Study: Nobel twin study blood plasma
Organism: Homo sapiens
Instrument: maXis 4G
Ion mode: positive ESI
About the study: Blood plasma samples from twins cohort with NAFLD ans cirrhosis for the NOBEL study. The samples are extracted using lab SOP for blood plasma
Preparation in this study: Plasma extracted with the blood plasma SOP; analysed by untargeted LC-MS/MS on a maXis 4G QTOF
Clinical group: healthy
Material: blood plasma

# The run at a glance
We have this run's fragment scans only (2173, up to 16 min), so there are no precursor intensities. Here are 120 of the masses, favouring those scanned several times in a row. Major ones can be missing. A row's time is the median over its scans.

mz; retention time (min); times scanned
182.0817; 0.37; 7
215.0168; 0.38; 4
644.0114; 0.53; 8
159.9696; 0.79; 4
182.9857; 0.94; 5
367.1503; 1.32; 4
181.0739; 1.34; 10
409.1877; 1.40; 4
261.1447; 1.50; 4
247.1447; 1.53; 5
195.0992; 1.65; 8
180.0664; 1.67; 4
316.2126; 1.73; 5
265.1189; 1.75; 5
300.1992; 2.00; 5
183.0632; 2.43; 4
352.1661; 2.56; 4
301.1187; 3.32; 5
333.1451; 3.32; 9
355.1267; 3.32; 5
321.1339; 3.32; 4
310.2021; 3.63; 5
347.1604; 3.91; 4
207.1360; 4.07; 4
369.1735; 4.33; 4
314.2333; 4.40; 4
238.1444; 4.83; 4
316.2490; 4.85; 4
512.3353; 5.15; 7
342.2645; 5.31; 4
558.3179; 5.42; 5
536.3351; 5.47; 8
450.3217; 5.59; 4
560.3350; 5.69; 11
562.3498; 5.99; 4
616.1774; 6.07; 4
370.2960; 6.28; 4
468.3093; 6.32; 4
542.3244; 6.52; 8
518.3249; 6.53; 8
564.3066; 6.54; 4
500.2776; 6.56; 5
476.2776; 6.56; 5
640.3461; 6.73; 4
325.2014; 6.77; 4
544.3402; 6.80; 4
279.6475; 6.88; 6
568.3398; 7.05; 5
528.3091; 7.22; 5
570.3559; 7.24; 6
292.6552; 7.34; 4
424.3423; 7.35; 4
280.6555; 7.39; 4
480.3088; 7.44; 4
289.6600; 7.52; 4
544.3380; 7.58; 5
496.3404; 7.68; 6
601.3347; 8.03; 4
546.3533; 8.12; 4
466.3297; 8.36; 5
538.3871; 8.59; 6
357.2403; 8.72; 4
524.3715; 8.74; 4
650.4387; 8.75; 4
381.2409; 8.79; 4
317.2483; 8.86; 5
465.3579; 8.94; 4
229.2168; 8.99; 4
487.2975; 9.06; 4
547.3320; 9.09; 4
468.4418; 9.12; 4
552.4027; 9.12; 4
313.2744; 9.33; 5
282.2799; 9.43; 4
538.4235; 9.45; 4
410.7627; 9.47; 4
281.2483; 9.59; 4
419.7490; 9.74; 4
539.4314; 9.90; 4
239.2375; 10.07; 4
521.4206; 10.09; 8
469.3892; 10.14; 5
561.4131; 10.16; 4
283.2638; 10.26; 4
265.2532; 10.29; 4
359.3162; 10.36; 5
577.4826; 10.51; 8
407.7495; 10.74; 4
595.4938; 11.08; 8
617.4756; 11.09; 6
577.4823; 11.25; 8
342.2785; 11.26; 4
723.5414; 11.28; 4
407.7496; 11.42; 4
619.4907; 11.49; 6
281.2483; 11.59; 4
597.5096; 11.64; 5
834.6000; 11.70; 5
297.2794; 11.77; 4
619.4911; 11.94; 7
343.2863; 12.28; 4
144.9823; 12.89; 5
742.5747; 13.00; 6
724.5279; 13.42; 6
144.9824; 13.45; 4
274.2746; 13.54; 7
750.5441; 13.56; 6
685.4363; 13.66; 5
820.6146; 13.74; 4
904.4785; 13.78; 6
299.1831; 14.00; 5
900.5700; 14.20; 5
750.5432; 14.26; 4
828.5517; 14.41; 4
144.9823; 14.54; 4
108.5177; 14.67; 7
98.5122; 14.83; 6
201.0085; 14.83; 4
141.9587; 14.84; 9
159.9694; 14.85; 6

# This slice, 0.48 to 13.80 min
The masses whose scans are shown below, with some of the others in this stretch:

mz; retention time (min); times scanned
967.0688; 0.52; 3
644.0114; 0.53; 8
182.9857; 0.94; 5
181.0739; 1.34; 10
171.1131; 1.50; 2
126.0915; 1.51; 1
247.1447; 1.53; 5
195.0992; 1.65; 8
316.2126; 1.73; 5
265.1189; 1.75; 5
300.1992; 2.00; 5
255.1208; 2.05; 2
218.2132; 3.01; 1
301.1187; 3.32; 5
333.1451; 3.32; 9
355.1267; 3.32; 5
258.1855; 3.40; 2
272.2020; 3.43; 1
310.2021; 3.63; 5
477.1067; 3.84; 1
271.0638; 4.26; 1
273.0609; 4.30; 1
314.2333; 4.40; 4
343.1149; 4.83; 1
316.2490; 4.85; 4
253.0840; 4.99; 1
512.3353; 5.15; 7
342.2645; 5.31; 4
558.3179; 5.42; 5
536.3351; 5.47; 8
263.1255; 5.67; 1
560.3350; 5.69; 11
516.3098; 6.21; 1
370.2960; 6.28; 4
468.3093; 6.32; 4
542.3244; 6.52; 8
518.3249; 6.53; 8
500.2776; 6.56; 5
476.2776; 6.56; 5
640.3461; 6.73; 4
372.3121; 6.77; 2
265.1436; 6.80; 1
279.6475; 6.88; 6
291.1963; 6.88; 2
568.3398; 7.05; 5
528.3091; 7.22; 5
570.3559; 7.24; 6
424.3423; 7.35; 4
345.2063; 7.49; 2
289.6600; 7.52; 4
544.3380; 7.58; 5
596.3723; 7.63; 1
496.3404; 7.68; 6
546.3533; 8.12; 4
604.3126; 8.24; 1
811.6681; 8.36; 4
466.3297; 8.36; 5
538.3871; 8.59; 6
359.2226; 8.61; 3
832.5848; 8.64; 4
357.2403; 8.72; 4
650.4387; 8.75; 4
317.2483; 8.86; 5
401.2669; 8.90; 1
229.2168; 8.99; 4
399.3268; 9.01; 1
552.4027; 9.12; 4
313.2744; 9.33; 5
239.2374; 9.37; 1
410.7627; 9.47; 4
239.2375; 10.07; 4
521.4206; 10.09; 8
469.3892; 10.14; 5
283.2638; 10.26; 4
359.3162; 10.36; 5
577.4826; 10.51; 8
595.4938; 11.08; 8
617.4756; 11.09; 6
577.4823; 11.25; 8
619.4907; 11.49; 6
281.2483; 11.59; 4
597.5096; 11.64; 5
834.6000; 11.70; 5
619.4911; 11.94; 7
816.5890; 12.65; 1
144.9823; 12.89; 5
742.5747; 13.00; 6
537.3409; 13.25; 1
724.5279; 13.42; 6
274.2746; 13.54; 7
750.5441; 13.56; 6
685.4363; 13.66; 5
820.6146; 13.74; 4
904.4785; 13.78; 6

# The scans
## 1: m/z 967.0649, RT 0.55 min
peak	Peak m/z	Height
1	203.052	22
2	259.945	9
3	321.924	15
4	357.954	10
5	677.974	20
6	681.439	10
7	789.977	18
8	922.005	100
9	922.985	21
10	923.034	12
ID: Neutral losses: C2H7N to 922.005.

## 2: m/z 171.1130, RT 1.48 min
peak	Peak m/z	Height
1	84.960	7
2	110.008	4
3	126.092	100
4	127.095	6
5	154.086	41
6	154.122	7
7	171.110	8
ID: Tentatively Levetiracetam, CCC(C(N)=O)N1CCCC1=O (C8H14N2O2, [M+H]+). A better scan would help confirm this. Estimated probability 0.62.
Annotated peaks: m/z 126.092 C7H12NO+ loss of CH3NO | m/z 154.086 C8H12NO2+ loss of NH3
Structure candidates for C8H14N2O2 [M+H]+, most likely first: Levetiracetam, CCC(C(N)=O)N1CCCC1=O 0.62 | none of these 0.38

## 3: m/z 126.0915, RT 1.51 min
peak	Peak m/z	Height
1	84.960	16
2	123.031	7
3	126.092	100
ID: The ion is C7H12NO+. Possibly formed in the source.

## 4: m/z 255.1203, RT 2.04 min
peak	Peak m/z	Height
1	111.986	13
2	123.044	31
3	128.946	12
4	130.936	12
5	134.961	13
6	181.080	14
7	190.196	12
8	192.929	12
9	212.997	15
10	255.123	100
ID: No annotation.

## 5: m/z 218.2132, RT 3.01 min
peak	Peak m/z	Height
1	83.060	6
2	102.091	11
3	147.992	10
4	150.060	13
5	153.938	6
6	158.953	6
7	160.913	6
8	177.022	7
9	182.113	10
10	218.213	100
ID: No annotation.

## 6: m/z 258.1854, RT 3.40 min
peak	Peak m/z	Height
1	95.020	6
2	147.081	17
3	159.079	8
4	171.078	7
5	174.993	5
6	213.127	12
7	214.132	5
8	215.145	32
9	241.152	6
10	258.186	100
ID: The ion is C17H24NO+.

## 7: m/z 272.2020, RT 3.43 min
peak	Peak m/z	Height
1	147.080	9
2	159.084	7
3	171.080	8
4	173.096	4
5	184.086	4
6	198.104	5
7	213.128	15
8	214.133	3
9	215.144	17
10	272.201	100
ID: Neutral losses: C3H9N to 213.128. Tentative formulas, best first: C18H26NO+ 0.50.

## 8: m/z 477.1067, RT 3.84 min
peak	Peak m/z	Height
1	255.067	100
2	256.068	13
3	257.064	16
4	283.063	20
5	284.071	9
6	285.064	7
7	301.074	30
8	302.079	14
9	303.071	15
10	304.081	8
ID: Tentatively CN1C(=O)C(OC2OC(C(=O)O)C(O)C(O)C2O)N=C(c2ccccc2)c2cc(Cl)ccc21 or a related isomer (C22H21ClN2O8, [M+H]+). Estimated probability 0.69.
Annotated peaks: m/z 255.067 C15H12ClN2+ | m/z 283.063 C16H12ClN2O+ | m/z 284.071 C19H10NO2+ | m/z 285.064 C12H14ClN2O4+ | m/z 301.074 C16H14ClN2O2+ | m/z 304.081 C15H14NO6+

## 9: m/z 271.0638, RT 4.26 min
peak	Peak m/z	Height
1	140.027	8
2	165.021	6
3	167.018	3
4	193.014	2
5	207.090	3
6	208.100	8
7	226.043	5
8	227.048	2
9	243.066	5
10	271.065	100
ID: Tentative composition C15H12ClN2O+. A better scan would help confirm this.

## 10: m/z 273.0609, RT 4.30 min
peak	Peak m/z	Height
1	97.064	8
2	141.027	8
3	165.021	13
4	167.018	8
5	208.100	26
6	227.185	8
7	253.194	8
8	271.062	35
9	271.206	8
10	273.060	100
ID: No confident match or formula.

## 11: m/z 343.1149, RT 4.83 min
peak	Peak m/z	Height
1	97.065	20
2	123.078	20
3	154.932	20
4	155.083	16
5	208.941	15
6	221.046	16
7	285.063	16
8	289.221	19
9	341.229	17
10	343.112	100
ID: By mass alone: 97.065 C6H9O+.

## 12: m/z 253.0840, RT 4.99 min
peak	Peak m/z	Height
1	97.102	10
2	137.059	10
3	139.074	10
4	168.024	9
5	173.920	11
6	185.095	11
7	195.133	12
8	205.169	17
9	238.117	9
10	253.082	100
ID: The ion is C14H14NaO3+. Another ion of the same compound would help confirm this.

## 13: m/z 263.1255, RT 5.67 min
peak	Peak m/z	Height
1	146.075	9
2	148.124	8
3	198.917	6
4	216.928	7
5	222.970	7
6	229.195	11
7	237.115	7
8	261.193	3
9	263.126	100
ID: Tentative composition C13H20NaO4+. Another ion of the same compound would help confirm this.

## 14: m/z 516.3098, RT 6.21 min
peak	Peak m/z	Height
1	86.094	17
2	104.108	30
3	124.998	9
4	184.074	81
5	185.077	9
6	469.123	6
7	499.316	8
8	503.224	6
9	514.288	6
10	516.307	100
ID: Lipid: LPC 18:4 (C26H46NO7P, [M+H]+).
Annotated peaks: m/z 104.108 C5H14NO+ | m/z 184.074 C5H15NO4P+ | m/z 516.307 C26H47NO7P+ (precursor)

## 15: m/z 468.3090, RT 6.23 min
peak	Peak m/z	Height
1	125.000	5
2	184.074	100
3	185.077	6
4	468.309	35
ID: The ion is C22H47NO7P+. Estimated probability 1.00. Likely class: Glycerophospholipids.
Annotated peaks: m/z 125.000 C2H6O4P+ | m/z 184.074 C5H15NO4P+ | m/z 468.309 C22H47NO7P+ (precursor)

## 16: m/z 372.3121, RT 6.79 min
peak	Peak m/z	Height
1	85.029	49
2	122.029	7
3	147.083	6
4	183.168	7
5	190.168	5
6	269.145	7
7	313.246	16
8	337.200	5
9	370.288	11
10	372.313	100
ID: By mass alone: 85.029 C4H5O2+.

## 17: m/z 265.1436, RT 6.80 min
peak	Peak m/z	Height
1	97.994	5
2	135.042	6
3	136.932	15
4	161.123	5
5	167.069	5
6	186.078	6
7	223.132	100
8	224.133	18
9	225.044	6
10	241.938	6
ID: The ion is C15H21O4+. Estimated probability 0.92.
Annotated peaks: m/z 223.132 C13H19O3+ loss of C2H2O

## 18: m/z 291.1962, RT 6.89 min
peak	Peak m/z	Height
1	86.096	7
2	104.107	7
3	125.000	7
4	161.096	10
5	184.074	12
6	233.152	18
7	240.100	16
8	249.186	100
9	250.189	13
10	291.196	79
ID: The ion is C18H27O3+. Estimated probability 0.99.
Annotated peaks: m/z 161.096 C11H13O+ | m/z 249.186 C16H25O2+ loss of C2H2O | m/z 291.196 C18H27O3+ (precursor)
Structure candidates for C18H26O3 [M+H]+, most likely first: Octinoxate, CCCCC(CC)COC(=O)C=Cc1ccc(OC)cc1 0.26 | COc1cc(C)c(OC(C)=O)c2c1C(C)CCC2C(C)C 0.11 | none of these 0.63

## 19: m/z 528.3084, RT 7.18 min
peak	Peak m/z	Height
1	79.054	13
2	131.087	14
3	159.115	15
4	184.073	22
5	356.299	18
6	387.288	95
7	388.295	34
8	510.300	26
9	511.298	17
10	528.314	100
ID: Formula only (level 4): ion C27H47NO7P+; adduct uncertain.
Annotated peaks: m/z 79.054 C6H7+ | m/z 184.073 C5H15NO4P+ | m/z 387.288 C25H39O3+ | m/z 510.300 C27H45NO6P+ loss of H2O | m/z 528.314 C27H47NO7P+ (precursor)

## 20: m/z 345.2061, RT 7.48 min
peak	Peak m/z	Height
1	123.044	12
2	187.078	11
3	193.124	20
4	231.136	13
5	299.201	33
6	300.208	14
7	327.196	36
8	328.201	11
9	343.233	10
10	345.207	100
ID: Tentatively 11-Nor-9-carboxy-.DELTA.9-THC, CCCCCc1cc(O)c2c(c1)OC(C)(C)C1CCC(C(=O)O)=CC21 (C21H28O4, [M+H]+).

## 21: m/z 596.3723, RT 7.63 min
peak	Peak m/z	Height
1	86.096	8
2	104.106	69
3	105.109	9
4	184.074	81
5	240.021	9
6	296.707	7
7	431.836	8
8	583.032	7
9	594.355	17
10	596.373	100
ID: A weak lead: LPC 24:6, C32H54NO7P, [M+H]+. Estimated probability 0.59.
Annotated peaks: m/z 86.096 C5H12N+ | m/z 184.074 C5H15NO4P+ | m/z 596.373 C32H55NO7P+ (precursor)

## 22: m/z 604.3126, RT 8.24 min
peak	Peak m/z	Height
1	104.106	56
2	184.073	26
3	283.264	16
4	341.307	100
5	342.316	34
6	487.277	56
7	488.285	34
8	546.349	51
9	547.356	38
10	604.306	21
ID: By mass alone: 104.106 C5H14NO+.

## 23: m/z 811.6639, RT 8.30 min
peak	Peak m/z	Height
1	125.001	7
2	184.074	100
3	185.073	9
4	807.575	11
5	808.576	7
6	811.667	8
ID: A weak lead: SM 42:3;O2, C47H91N2O6P, [M+H]+. Estimated probability 0.56.
Annotated peaks: m/z 125.001 C2H6O4P+ | m/z 184.074 C5H15NO4P+ | m/z 811.667 C47H92N2O6P+ (precursor)

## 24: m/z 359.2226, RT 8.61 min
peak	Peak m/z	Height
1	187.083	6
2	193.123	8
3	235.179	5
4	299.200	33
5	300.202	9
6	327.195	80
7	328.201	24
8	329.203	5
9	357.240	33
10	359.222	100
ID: The ion is C22H31O4+. A better scan would help confirm this. Estimated probability 0.91.
Annotated peaks: m/z 193.123 C12H17O2+ | m/z 299.200 C20H27O2+ loss of C2H4O2 | m/z 327.195 C21H27O3+ loss of CH4O | m/z 359.222 C22H31O4+ (precursor)
Structure candidates for C22H30O4 [M+H]+, most likely first: COC(=O)C1(C)CCCC2(C)c3ccc(C(C)C)c(OC)c3C(=O)CC12 0.12 | C=C1CCC2C(C)(C(=O)OC)CCCC2(C)C1CCc1ccoc1C=O 0.05 | CC(=O)OCC1(C)CCCC2(C)c3cc(O)c(C(C)C)cc3C(=O)CC12 0.04 | none of these 0.79

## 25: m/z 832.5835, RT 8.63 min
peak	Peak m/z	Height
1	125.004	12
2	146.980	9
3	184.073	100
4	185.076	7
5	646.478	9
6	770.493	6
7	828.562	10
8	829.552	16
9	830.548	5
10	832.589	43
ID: Ion C48H83NO8P+, likely [M+H]+ of C48H82NO8P; structure open. Estimated probability 0.93.
Annotated peaks: m/z 184.073 C5H15NO4P+ | m/z 646.478 C35H69NO7P+ | m/z 832.589 C48H83NO8P+ (precursor)

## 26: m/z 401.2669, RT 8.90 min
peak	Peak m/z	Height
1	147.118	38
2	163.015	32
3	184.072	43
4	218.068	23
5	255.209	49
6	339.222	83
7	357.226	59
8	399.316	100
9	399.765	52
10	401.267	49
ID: Neutral losses: C6H10O4 to 255.209. By mass alone: 147.118 C11H15+.

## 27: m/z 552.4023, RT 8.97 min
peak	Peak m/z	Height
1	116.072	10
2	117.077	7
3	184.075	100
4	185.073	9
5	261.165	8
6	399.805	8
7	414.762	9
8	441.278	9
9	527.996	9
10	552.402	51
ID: Ion C28H59NO7P+, likely [M+H]+ of C28H58NO7P; structure open. Estimated probability 0.79.
Annotated peaks: m/z 184.075 C12H10NO+ | m/z 552.402 C28H59NO7P+ (precursor)

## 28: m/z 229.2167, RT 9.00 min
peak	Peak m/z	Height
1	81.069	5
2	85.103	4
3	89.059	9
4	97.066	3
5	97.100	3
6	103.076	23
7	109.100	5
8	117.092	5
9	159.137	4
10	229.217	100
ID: The ion is C14H29O2+. Estimated probability 0.99.
Annotated peaks: m/z 81.069 C6H9+ | m/z 97.066 C6H9O+ | m/z 97.100 C7H13+ | m/z 103.076 C5H11O2+ | m/z 117.092 C6H13O2+ | m/z 159.137 C9H19O2+ loss of C5H10 | m/z 229.217 C14H29O2+ (precursor)
Structure candidates for C14H28O2 [M+H]+, most likely first: Methyl tridecanoate, CCCCCCCCCCCCC(=O)OC 0.22 | Ethyl dodecanoate, CCCCCCCCCCCC(=O)OCC 0.07 | Dodecyl acetate, CCCCCCCCCCCCOC(C)=O 0.04 | none of these 0.67

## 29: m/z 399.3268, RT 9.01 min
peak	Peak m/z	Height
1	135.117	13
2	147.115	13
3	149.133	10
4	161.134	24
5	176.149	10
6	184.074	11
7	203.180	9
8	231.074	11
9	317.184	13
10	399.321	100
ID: By mass alone: 149.133 C11H17+, 135.117 C10H15+.

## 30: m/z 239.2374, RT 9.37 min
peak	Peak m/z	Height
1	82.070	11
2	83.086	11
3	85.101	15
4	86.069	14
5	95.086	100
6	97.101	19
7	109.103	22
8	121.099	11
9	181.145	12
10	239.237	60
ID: Ion C16H31O+, likely [M+H]+ of C16H30O; structure open. Estimated probability 0.82.
Annotated peaks: m/z 83.086 C6H11+ | m/z 85.101 C6H13+ | m/z 95.086 C7H11+ | m/z 97.101 C7H13+ | m/z 239.237 C16H31O+ (precursor)
Structure candidates for C16H30O [M+H]+, most likely first: Muscone, CC1CCCCCCCCCCCCC(=O)C1 0.32 | Hexadec-8-en-2-one, CCCCCCCC=CCCCCCC(C)=O 0.12 | Hexadec-10-en-2-one, CCCCCC=CCCCCCCCC(C)=O 0.10 | 13-Methylpentadec-8-en-2-one, CCC(C)CCCC=CCCCCCC(C)=O 0.09 | none of these 0.37

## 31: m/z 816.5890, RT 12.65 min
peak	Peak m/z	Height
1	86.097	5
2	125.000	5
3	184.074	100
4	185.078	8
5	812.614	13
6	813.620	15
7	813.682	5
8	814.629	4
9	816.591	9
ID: Tentative composition C48H83NO7P+. Another ion of the same compound would help confirm this. Estimated probability 0.55.
Annotated peaks: m/z 86.097 C5H12N+ | m/z 125.000 C2H6O4P+ | m/z 184.074 C5H15NO4P+ | m/z 816.591 C48H83NO7P+ (precursor)

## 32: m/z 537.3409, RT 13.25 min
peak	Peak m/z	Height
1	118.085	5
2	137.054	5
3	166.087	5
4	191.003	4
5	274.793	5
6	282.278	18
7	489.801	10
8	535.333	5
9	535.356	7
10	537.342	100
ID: Tentative composition C28H50NaO8+. The call may need more than this one scan.

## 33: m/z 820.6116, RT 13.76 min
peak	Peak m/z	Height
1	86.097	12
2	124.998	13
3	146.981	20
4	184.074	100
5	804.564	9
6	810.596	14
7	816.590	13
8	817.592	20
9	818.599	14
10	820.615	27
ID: Tentative composition C48H85NO7P+. What was isolated is the M+2 isotope of that ion. Estimated probability 0.62.

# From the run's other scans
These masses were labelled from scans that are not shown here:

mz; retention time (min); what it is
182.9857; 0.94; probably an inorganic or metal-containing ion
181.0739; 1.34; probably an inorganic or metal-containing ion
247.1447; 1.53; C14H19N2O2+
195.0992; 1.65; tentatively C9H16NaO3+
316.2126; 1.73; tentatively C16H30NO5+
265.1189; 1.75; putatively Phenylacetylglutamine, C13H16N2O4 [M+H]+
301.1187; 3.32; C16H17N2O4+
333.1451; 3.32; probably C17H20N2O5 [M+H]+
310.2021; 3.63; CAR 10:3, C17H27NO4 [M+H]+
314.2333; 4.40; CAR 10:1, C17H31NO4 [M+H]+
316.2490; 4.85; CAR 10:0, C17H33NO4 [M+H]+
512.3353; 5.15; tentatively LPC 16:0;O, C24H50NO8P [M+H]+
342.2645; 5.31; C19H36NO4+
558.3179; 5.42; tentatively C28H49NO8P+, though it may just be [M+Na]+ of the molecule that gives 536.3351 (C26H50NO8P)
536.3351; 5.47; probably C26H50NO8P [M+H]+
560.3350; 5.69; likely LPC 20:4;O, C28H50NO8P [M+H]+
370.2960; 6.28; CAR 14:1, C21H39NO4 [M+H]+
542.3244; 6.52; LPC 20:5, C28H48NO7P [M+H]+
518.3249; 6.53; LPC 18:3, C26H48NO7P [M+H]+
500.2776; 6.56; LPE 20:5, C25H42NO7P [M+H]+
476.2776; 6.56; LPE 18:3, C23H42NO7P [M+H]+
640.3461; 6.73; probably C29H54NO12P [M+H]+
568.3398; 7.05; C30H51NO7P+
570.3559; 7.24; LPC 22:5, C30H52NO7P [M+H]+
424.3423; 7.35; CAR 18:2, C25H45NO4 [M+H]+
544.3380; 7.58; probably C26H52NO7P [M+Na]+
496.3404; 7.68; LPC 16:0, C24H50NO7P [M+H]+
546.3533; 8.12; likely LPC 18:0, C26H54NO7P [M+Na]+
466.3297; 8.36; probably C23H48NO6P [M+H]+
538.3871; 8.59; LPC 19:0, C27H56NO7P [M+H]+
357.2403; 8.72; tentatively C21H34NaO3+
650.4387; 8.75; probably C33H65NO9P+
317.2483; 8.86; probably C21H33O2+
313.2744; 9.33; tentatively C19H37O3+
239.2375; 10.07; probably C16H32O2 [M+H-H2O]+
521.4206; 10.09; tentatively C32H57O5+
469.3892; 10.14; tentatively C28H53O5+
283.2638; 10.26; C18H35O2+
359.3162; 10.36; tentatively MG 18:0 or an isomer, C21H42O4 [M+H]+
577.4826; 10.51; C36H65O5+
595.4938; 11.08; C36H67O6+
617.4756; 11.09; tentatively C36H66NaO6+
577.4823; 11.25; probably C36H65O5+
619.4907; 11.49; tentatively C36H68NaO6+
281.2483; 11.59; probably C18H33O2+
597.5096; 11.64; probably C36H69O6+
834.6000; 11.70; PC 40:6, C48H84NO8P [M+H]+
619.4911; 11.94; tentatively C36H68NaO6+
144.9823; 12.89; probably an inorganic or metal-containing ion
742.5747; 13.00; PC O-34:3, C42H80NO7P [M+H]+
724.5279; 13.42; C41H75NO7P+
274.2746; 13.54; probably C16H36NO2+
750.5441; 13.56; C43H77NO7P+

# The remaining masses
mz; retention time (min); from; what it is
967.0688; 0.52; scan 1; unknown
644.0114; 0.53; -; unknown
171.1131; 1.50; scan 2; tentatively Levetiracetam, C8H14N2O2 [M+H]+
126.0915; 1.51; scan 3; probably C7H12NO+
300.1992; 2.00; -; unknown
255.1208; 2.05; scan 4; unknown
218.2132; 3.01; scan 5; unknown
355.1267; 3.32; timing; probably [M+Na]+ of the molecule that gives 333.1451 (C17H20N2O5)
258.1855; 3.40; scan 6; probably C17H24NO+
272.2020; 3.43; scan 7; unknown
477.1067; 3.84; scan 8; tentatively CN1C(=O)C(OC2OC(C(=O)O)C(O)C(O)C2O)N=C(c2ccccc2)c2cc(Cl)ccc21 or an isomer, C22H21ClN2O8 [M+H]+
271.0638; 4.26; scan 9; tentatively C15H12ClN2O+
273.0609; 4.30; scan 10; unknown
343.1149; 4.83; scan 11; unknown
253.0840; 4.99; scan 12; probably C14H14NaO3+
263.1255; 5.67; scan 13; tentatively C13H20NaO4+
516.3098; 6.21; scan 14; LPC 18:4, C26H46NO7P [M+H]+
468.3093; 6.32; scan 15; C22H47NO7P+
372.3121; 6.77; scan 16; unknown
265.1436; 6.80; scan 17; C15H21O4+
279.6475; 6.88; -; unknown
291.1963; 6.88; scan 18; C18H27O3+
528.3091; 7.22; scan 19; C27H47NO7P+
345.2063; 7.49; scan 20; tentatively 11-Nor-9-carboxy-.DELTA.9-THC, C21H28O4 [M+H]+
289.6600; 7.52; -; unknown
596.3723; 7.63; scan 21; tentatively LPC 24:6, C32H54NO7P [M+H]+
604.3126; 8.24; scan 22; unknown
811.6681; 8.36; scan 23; tentatively SM 42:3;O2, C47H91N2O6P [M+H]+
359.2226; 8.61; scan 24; probably C22H31O4+
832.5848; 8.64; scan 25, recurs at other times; probably C48H82NO8P [M+H]+ (perhaps background, or a peak's tail)
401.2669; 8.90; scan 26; unknown
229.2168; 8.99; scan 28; C14H29O2+
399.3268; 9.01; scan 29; unknown
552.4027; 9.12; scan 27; probably C28H58NO7P [M+H]+
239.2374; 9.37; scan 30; probably C16H30O [M+H]+
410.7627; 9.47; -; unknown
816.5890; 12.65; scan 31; tentatively C48H83NO7P+
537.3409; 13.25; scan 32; tentatively C28H50NaO8+
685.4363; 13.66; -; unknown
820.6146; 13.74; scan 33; perhaps an isotope peak of C48H85NO7P+
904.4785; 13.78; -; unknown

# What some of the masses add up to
- At 3.32 min, 2 masses probably come from one molecule, C17H20N2O5: 333.1451 [M+H]+ and 355.1267 [M+Na]+.